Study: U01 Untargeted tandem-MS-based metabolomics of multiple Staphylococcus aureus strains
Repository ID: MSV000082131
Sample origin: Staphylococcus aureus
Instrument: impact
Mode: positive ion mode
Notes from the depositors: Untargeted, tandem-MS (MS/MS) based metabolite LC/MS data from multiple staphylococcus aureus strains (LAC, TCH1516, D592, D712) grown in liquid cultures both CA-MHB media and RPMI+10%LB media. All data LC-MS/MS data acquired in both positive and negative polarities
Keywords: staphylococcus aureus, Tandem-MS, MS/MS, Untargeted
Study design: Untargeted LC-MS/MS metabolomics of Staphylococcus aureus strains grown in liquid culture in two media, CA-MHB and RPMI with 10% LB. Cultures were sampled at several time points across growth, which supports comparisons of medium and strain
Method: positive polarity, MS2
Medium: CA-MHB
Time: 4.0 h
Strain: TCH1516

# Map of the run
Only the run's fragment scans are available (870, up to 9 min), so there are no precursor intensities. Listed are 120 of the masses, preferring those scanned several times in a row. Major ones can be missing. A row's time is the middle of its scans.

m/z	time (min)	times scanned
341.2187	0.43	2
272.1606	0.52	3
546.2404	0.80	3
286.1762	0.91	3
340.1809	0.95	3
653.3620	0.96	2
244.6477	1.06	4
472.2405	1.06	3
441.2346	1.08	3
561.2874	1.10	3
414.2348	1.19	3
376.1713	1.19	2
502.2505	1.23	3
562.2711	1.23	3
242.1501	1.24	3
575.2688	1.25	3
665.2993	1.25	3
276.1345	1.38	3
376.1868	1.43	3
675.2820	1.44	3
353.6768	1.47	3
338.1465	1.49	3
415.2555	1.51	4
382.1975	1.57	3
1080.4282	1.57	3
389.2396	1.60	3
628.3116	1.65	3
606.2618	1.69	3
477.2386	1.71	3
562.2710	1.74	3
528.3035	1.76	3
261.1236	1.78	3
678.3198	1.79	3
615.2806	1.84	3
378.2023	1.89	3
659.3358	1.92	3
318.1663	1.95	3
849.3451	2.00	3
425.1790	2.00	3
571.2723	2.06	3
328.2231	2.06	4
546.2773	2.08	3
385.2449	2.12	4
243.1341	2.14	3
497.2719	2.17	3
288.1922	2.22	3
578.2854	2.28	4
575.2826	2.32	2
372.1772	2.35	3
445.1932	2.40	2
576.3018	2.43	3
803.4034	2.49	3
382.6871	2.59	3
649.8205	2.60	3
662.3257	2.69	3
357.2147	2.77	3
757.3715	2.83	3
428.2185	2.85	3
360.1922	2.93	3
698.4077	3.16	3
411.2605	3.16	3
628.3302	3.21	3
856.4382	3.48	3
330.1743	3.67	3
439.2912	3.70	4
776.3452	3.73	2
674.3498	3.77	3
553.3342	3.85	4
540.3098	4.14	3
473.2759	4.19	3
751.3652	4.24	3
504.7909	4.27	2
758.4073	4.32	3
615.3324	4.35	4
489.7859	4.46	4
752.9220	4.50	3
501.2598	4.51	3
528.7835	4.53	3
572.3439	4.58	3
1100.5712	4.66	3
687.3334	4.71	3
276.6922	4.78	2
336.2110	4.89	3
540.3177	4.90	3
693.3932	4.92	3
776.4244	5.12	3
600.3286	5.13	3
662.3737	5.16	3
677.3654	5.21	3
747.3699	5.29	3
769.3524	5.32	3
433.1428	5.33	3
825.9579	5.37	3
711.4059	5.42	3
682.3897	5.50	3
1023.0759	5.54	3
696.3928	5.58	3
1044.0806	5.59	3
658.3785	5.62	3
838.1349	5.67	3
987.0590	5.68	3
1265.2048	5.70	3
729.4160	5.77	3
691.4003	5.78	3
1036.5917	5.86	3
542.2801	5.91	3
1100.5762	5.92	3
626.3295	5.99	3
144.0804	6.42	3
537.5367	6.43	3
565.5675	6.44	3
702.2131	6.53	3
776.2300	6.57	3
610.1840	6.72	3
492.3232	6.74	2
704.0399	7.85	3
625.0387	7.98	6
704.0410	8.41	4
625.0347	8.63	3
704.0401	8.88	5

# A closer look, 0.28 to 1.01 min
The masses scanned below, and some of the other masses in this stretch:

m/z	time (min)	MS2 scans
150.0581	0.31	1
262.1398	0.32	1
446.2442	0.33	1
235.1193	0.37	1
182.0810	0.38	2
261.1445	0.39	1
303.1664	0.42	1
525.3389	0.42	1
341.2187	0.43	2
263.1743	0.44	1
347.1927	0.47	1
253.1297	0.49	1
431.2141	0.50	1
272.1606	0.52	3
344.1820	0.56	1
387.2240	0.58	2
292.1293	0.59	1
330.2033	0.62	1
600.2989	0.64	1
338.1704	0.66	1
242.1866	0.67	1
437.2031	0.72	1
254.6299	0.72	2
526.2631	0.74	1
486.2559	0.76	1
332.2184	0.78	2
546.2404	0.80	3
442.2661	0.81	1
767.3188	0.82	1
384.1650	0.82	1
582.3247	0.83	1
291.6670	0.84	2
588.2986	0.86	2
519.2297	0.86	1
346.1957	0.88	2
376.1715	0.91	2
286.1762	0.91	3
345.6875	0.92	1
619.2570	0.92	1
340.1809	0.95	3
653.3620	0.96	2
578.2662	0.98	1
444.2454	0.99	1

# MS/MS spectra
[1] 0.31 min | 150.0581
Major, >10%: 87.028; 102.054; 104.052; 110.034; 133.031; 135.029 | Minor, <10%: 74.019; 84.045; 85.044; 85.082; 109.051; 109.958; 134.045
Ion formula C5H12NO2S+; adduct and structure open. Much of the strong signal is not assigned to this ion.

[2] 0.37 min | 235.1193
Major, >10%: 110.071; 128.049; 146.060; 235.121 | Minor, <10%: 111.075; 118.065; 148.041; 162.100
[M+H]+ of C11H14N4O2; best candidate, uncertain: Cyclo(his-pro), O=C1C(Cc2cnc[nH]2)N=C(O)C2CCCN12. (p = 0.66). Class: Carboxylic acids and derivatives.
Annotated peaks: 110.071 C5H8N3+; 118.065 C8H8N+; 128.049 C9H6N+; 146.060 C9H8NO+ (loss of C2H7N3O); 235.121 precursor
Candidates for C11H14N4O2 [M+H]+, with the chance of each: Cyclo(his-pro), O=C1C(Cc2cnc[nH]2)N=C(O)C2CCCN12 66%; none of these 34%

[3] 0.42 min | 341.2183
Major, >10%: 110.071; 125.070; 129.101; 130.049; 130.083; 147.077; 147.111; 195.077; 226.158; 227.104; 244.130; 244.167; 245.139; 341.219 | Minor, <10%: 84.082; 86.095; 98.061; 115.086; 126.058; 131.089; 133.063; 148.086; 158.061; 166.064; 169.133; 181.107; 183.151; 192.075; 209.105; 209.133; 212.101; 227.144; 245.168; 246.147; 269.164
[M+H]+ of C16H28N4O4; a weak lead is prolylprolyllysine, NCCCCC(NC(=O)C1CCCN1C(=O)C1CCCN1)C(=O)O or something close to it. (p = 0.50).
Annotated peaks: 84.082 C5H10N+; 86.095 C5H12N+; 98.061 C5H8NO+; 110.071 C5H8N3+; 115.086 C5H11N2O+; 125.070 C6H9N2O+; 129.101 C6H13N2O+; 130.049 C5H8NO3+; 147.077 C5H11N2O3+; 148.086 C8H10N3+; 166.064 C12H8N+; 169.133 C9H17N2O+; 181.107 C8H13N4O+; 195.077 C9H11N2O3+; 227.104 C10H15N2O4+; 244.130 C10H18N3O4+ (loss of C6H11N); 245.139 C13H17N4O+; 341.219 precursor

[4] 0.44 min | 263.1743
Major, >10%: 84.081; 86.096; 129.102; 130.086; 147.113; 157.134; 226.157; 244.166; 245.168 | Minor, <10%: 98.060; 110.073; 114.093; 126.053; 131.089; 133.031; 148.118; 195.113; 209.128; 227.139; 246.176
Fragments with one fitting formula: 86.096 C5H12N+, 84.081 C5H10N+. Often a marker: 86.096 (leucine or isoleucine immonium), 84.081 (lysine or pipecolate immonium); isomers are possible. No formula scored well. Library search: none.

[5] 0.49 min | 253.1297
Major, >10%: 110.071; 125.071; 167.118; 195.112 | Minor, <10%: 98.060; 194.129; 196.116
Ion formula probably C11H17N4O3+. Another ion of the same compound would help confirm this. (p = 0.60).
Annotated peaks: 98.060 C5H8NO+; 110.071 C5H8N3+; 125.071 C6H9N2O+; 167.118 C9H15N2O+ (loss of C2H2N2O2); 194.129 C10H16N3O+ (loss of CHNO2); 195.112 C10H15N2O2+ (loss of CH2N2O)

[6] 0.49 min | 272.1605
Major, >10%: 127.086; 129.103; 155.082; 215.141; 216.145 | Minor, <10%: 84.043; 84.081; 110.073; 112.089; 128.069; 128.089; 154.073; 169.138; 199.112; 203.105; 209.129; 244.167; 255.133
[M+H]+ of C12H21N3O4; a weak lead is Gly-Pro-Val, CC(C)C(NC(=O)C1CCCN1C(=O)CN)C(=O)O or something close to it. (p = 0.66).
Annotated peaks: 84.081 C5H10N+; 127.086 C6H11N2O+; 128.069 C6H10NO2+; 129.103 C6H13N2O+; 155.082 C7H11N2O2+; 209.129 C11H17N2O2+ (loss of CH5NO2); 215.141 C10H19N2O3+ (loss of C2H3NO); 244.167 C11H22N3O3+ (loss of CO)

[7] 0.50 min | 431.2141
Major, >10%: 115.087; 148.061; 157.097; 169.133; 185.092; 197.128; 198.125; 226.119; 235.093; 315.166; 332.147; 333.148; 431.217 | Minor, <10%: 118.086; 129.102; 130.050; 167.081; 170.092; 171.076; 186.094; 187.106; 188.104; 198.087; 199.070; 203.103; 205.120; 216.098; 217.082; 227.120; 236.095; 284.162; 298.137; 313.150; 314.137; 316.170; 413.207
C18H31N4O8+; most likely C18H30N4O8 as [M+H]+. No structure assigned. (p = 0.85).
Annotated peaks: 115.087 C5H11N2O+; 118.086 C5H12NO2+; 129.102 C6H13N2O+; 148.061 C5H10NO4+; 157.097 C7H13N2O2+; 167.081 C8H11N2O2+; 169.133 C9H17N2O+; 170.092 C7H12N3O2+; 171.076 C7H11N2O3+; 185.092 C8H13N2O3+; 187.106 C8H15N2O3+; 197.128 C10H17N2O2+; 198.087 C8H12N3O3+; 198.125 C9H16N3O2+; 203.103 C8H15N2O4+; 205.120 C8H17N2O4+; 216.098 C8H14N3O4+; 217.082 C8H13N2O5+; 226.119 C10H16N3O3+; 235.093 C8H15N2O6+; 313.150 C13H21N4O5+; 315.166 C13H23N4O5+; 332.147 C13H22N3O7+ (loss of C5H9NO); 431.217 precursor
Candidates for C18H30N4O8 [M+H]+, with the chance of each: CC(C)C(N)C(=O)N1CCCC1C(=O)NC(CO)C(=O)NC(CCC(=O)O)C(=O)O (in silico) 13%; none of these 87%

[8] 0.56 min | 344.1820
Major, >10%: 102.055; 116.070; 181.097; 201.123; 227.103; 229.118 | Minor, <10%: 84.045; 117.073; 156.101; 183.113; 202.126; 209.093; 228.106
[M+H]+ of C15H25N3O6; a weak lead is Glu-Val-Pro, CC(C)C(NC(=O)C(N)CCC(=O)O)C(=O)N1CCCC1C(=O)O or something close to it. (p = 0.55). Class: Carboxylic acids and derivatives.
Annotated peaks: 84.045 C4H6NO+; 102.055 C4H8NO2+; 116.070 C5H10NO2+; 156.101 C8H14NO2+; 181.097 C9H13N2O2+; 183.113 C9H15N2O2+; 201.123 C9H17N2O3+; 209.093 C10H13N2O3+; 227.103 C10H15N2O4+; 229.118 C10H17N2O4+

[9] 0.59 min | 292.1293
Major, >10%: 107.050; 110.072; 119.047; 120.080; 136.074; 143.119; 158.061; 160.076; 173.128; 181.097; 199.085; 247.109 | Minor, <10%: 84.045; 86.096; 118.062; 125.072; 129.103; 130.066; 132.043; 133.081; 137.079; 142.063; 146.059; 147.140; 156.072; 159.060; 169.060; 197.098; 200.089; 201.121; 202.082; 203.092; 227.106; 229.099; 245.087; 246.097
Ion formula probably C14H18N3O4+. (p = 0.79).
Annotated peaks: 84.045 C4H6NO+; 86.096 C5H12N+; 107.050 C7H7O+; 110.072 C5H8N3+; 118.062 C3H8N3O2+; 120.080 C8H10N+; 129.103 C6H13N2O+; 130.066 C9H8N+; 132.043 C8H6NO+; 136.074 C8H10NO+; 146.059 C9H8NO+; 158.061 C10H8NO+; 160.076 C10H10NO+; 181.097 C9H13N2O2+; 199.085 C12H11N2O+ (loss of C2H7NO3); 202.082 C7H12N3O4+ (loss of C7H6); 229.099 C13H13N2O2+ (loss of CH5NO2); 247.109 C13H15N2O3+ (loss of CH3NO)

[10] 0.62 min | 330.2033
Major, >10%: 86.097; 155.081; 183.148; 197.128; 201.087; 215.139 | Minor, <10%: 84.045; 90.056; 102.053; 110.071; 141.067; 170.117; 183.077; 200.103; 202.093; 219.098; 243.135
Ion formula probably C15H28N3O5+. Another ion of the same compound would help confirm this. (p = 0.60).
Annotated peaks: 84.045 C4H6NO+; 86.097 C5H12N+; 90.056 C3H8NO2+; 110.071 C5H8N3+; 155.081 C7H11N2O2+; 170.117 C9H16NO2+; 183.148 C10H19N2O+; 197.128 C10H17N2O2+; 201.087 C8H13N2O4+; 215.139 C10H19N2O3+; 219.098 C8H15N2O5+; 243.135 C11H19N2O4+ (loss of C4H9NO)

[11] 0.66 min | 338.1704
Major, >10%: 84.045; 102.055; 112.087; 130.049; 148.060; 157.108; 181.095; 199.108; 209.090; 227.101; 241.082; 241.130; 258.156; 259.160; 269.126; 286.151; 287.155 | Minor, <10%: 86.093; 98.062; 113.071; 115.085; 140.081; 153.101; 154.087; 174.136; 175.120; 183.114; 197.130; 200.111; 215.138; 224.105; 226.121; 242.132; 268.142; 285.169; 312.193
Fragments with one fitting formula: 102.055 C4H8NO2+, 84.045 C4H6NO+. Often a marker: 84.045 (glutamate or glutamine fragment); isomers are possible. Ranked ion formulas (unconfirmed): C16H24N3O5+, score 0.22. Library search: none.

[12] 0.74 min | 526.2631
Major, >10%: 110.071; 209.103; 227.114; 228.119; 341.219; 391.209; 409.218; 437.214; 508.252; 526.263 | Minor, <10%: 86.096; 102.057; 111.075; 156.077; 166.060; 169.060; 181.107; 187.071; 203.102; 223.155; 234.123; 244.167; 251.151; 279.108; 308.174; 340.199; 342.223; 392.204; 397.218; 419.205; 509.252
C22H36N7O8+; most likely C22H35N7O8 as [M+H]+. No structure assigned. A better scan would help confirm this. (p = 0.91).
Annotated peaks: 86.096 C5H12N+; 110.071 C5H8N3+; 156.077 C6H10N3O2+; 169.060 C7H9N2O3+; 397.218 C17H29N6O5+; 409.218 C18H29N6O5+; 419.205 C19H27N6O5+; 437.214 C19H29N6O6+ (loss of C3H7NO2); 508.252 C22H34N7O7+ (loss of H2O); 526.263 precursor
Candidates for C22H35N7O8 [M+H]+, with the chance of each: CCC(C)C(NC(=O)CNC(=O)C(N)CCC(=O)O)C(=O)NC(Cc1cnc[nH]1)C(=O)NC(C)C(=O)O (in silico) 12%; CC(C)CC(NC(=O)CNC(=O)C(N)CCC(=O)O)C(=O)NC(Cc1cnc[nH]1)C(=O)NC(C)C(=O)O 7%; none of these 81%

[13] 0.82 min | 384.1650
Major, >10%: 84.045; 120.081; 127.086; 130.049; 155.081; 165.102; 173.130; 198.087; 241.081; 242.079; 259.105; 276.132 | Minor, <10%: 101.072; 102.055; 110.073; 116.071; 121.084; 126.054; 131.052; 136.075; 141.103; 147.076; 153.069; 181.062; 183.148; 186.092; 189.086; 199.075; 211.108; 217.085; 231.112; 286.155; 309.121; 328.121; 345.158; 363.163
Fragments with one fitting formula: 120.081 C8H10N+, 102.055 C4H8NO2+, 84.045 C4H6NO+. Often a marker: 120.081 (phenylalanine immonium), 84.045 (glutamate or glutamine fragment); isomers are possible. No formula scored well. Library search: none.

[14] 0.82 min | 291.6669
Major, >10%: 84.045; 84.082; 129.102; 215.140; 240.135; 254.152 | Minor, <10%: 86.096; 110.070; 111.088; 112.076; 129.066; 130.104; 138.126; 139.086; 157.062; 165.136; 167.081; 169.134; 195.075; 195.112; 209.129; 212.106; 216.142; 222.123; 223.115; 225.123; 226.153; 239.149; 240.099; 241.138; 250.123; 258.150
Fragments with one fitting formula: 84.082 C5H10N+, 84.045 C4H6NO+. Often a marker: 84.045 (glutamate or glutamine fragment); isomers are possible. No formula scored well. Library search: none.

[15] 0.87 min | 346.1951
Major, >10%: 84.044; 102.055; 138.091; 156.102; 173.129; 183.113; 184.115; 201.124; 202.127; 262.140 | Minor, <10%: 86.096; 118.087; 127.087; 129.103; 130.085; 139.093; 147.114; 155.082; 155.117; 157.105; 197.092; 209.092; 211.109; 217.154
C15H28N3O6+; most likely C15H27N3O6 as [M+H]+. No structure assigned. (p = 0.85).
Annotated peaks: 84.044 C4H6NO+; 102.055 C4H8NO2+; 118.087 C5H12NO2+; 127.087 C6H11N2O+; 129.103 C6H13N2O+; 130.085 C6H12NO2+; 138.091 C8H12NO+; 147.114 C6H15N2O2+; 155.082 C7H11N2O2+; 155.117 C8H15N2O+; 156.102 C8H14NO2+; 173.129 C8H17N2O2+; 183.113 C9H15N2O2+; 197.092 C9H13N2O3+; 201.124 C9H17N2O3+; 211.109 C10H15N2O3+; 217.154 C10H21N2O3+; 262.140 C10H20N3O5+ (loss of C5H8O)
Candidates for C15H27N3O6 [M+H]+, with the chance of each: Glu-Val-Val, CC(C)C(NC(=O)C(NC(=O)C(N)CCC(=O)O)C(C)C)C(=O)O 47%; none of these 53%

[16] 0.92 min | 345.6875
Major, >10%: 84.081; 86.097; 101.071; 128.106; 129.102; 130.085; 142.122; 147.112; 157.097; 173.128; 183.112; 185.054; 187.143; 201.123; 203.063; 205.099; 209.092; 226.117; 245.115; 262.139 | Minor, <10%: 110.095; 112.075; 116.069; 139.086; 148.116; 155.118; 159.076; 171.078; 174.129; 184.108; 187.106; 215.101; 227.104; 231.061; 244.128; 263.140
Fragments with one fitting formula: 101.071 C4H9N2O+, 86.097 C5H12N+, 84.081 C5H10N+. Often a marker: 86.097 (leucine or isoleucine immonium), 84.081 (lysine or pipecolate immonium); isomers are possible. No formula scored well. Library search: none.

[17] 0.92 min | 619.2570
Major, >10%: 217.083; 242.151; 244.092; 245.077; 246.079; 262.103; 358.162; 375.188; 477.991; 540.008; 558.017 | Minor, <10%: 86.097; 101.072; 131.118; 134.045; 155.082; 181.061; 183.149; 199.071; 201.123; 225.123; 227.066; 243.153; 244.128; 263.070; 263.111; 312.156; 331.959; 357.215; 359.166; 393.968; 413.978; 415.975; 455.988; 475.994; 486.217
C24H39N6O13+; most likely C24H38N6O13 as [M+H]+. No structure assigned. (p = 0.81).
Annotated peaks: 86.097 C5H12N+; 131.118 C6H15N2O+; 181.061 C8H9N2O3+; 183.149 C10H19N2O+; 201.123 C9H17N2O3+; 225.123 C11H17N2O3+; 242.151 C11H20N3O3+; 244.092 C9H14N3O5+; 262.103 C9H16N3O6+

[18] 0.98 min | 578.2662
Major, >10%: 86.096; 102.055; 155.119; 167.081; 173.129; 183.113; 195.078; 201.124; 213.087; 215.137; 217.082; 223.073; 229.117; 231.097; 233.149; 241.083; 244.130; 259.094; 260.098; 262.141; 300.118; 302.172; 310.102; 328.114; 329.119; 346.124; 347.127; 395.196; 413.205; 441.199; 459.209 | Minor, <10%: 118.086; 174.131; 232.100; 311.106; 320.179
Fragments with one fitting formula: 155.119 C8H15N2O+, 118.086 C5H12NO2+, 102.055 C4H8NO2+, 86.096 C5H12N+. No formula scored well. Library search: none.

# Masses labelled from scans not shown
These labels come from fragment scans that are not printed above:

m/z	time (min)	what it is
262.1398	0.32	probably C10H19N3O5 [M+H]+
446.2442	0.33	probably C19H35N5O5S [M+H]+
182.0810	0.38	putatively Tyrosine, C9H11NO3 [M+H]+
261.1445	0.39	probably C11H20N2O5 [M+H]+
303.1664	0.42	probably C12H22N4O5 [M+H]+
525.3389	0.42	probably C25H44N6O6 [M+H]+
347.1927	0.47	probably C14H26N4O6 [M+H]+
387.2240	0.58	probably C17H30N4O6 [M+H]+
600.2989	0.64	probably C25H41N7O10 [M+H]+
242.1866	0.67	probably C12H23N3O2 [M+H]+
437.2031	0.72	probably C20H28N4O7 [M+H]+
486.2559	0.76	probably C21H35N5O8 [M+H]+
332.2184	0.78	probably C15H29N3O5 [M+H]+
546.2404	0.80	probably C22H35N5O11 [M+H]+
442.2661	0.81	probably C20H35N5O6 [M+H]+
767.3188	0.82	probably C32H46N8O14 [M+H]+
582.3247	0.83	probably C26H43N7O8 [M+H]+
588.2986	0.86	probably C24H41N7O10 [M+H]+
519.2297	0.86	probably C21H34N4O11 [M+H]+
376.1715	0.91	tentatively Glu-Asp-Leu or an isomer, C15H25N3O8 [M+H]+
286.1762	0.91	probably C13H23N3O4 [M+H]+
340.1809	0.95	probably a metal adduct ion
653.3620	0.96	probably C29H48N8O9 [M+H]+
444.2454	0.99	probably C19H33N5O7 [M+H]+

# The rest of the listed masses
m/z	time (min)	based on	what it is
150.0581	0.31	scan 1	probably C5H12NO2S+ (the spectrum may be mixed)
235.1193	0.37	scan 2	tentatively Cyclo(his-pro), C11H14N4O2 [M+H]+
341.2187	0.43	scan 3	tentatively prolylprolyllysine or an isomer, C16H28N4O4 [M+H]+
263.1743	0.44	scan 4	unknown
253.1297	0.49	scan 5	tentatively C11H17N4O3+
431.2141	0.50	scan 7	probably C18H30N4O8 [M+H]+
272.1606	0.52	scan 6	tentatively Gly-Pro-Val or an isomer, C12H21N3O4 [M+H]+
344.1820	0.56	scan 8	tentatively Glu-Val-Pro or an isomer, C15H25N3O6 [M+H]+
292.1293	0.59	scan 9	tentatively C14H18N3O4+
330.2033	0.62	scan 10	tentatively C15H28N3O5+
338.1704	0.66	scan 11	unknown
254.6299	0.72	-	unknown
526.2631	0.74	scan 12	probably C22H35N7O8 [M+H]+
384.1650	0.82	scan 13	unknown
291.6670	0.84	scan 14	unknown
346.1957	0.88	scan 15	probably C15H27N3O6 [M+H]+
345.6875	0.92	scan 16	unknown
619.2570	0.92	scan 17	probably C24H38N6O13 [M+H]+
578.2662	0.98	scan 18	unknown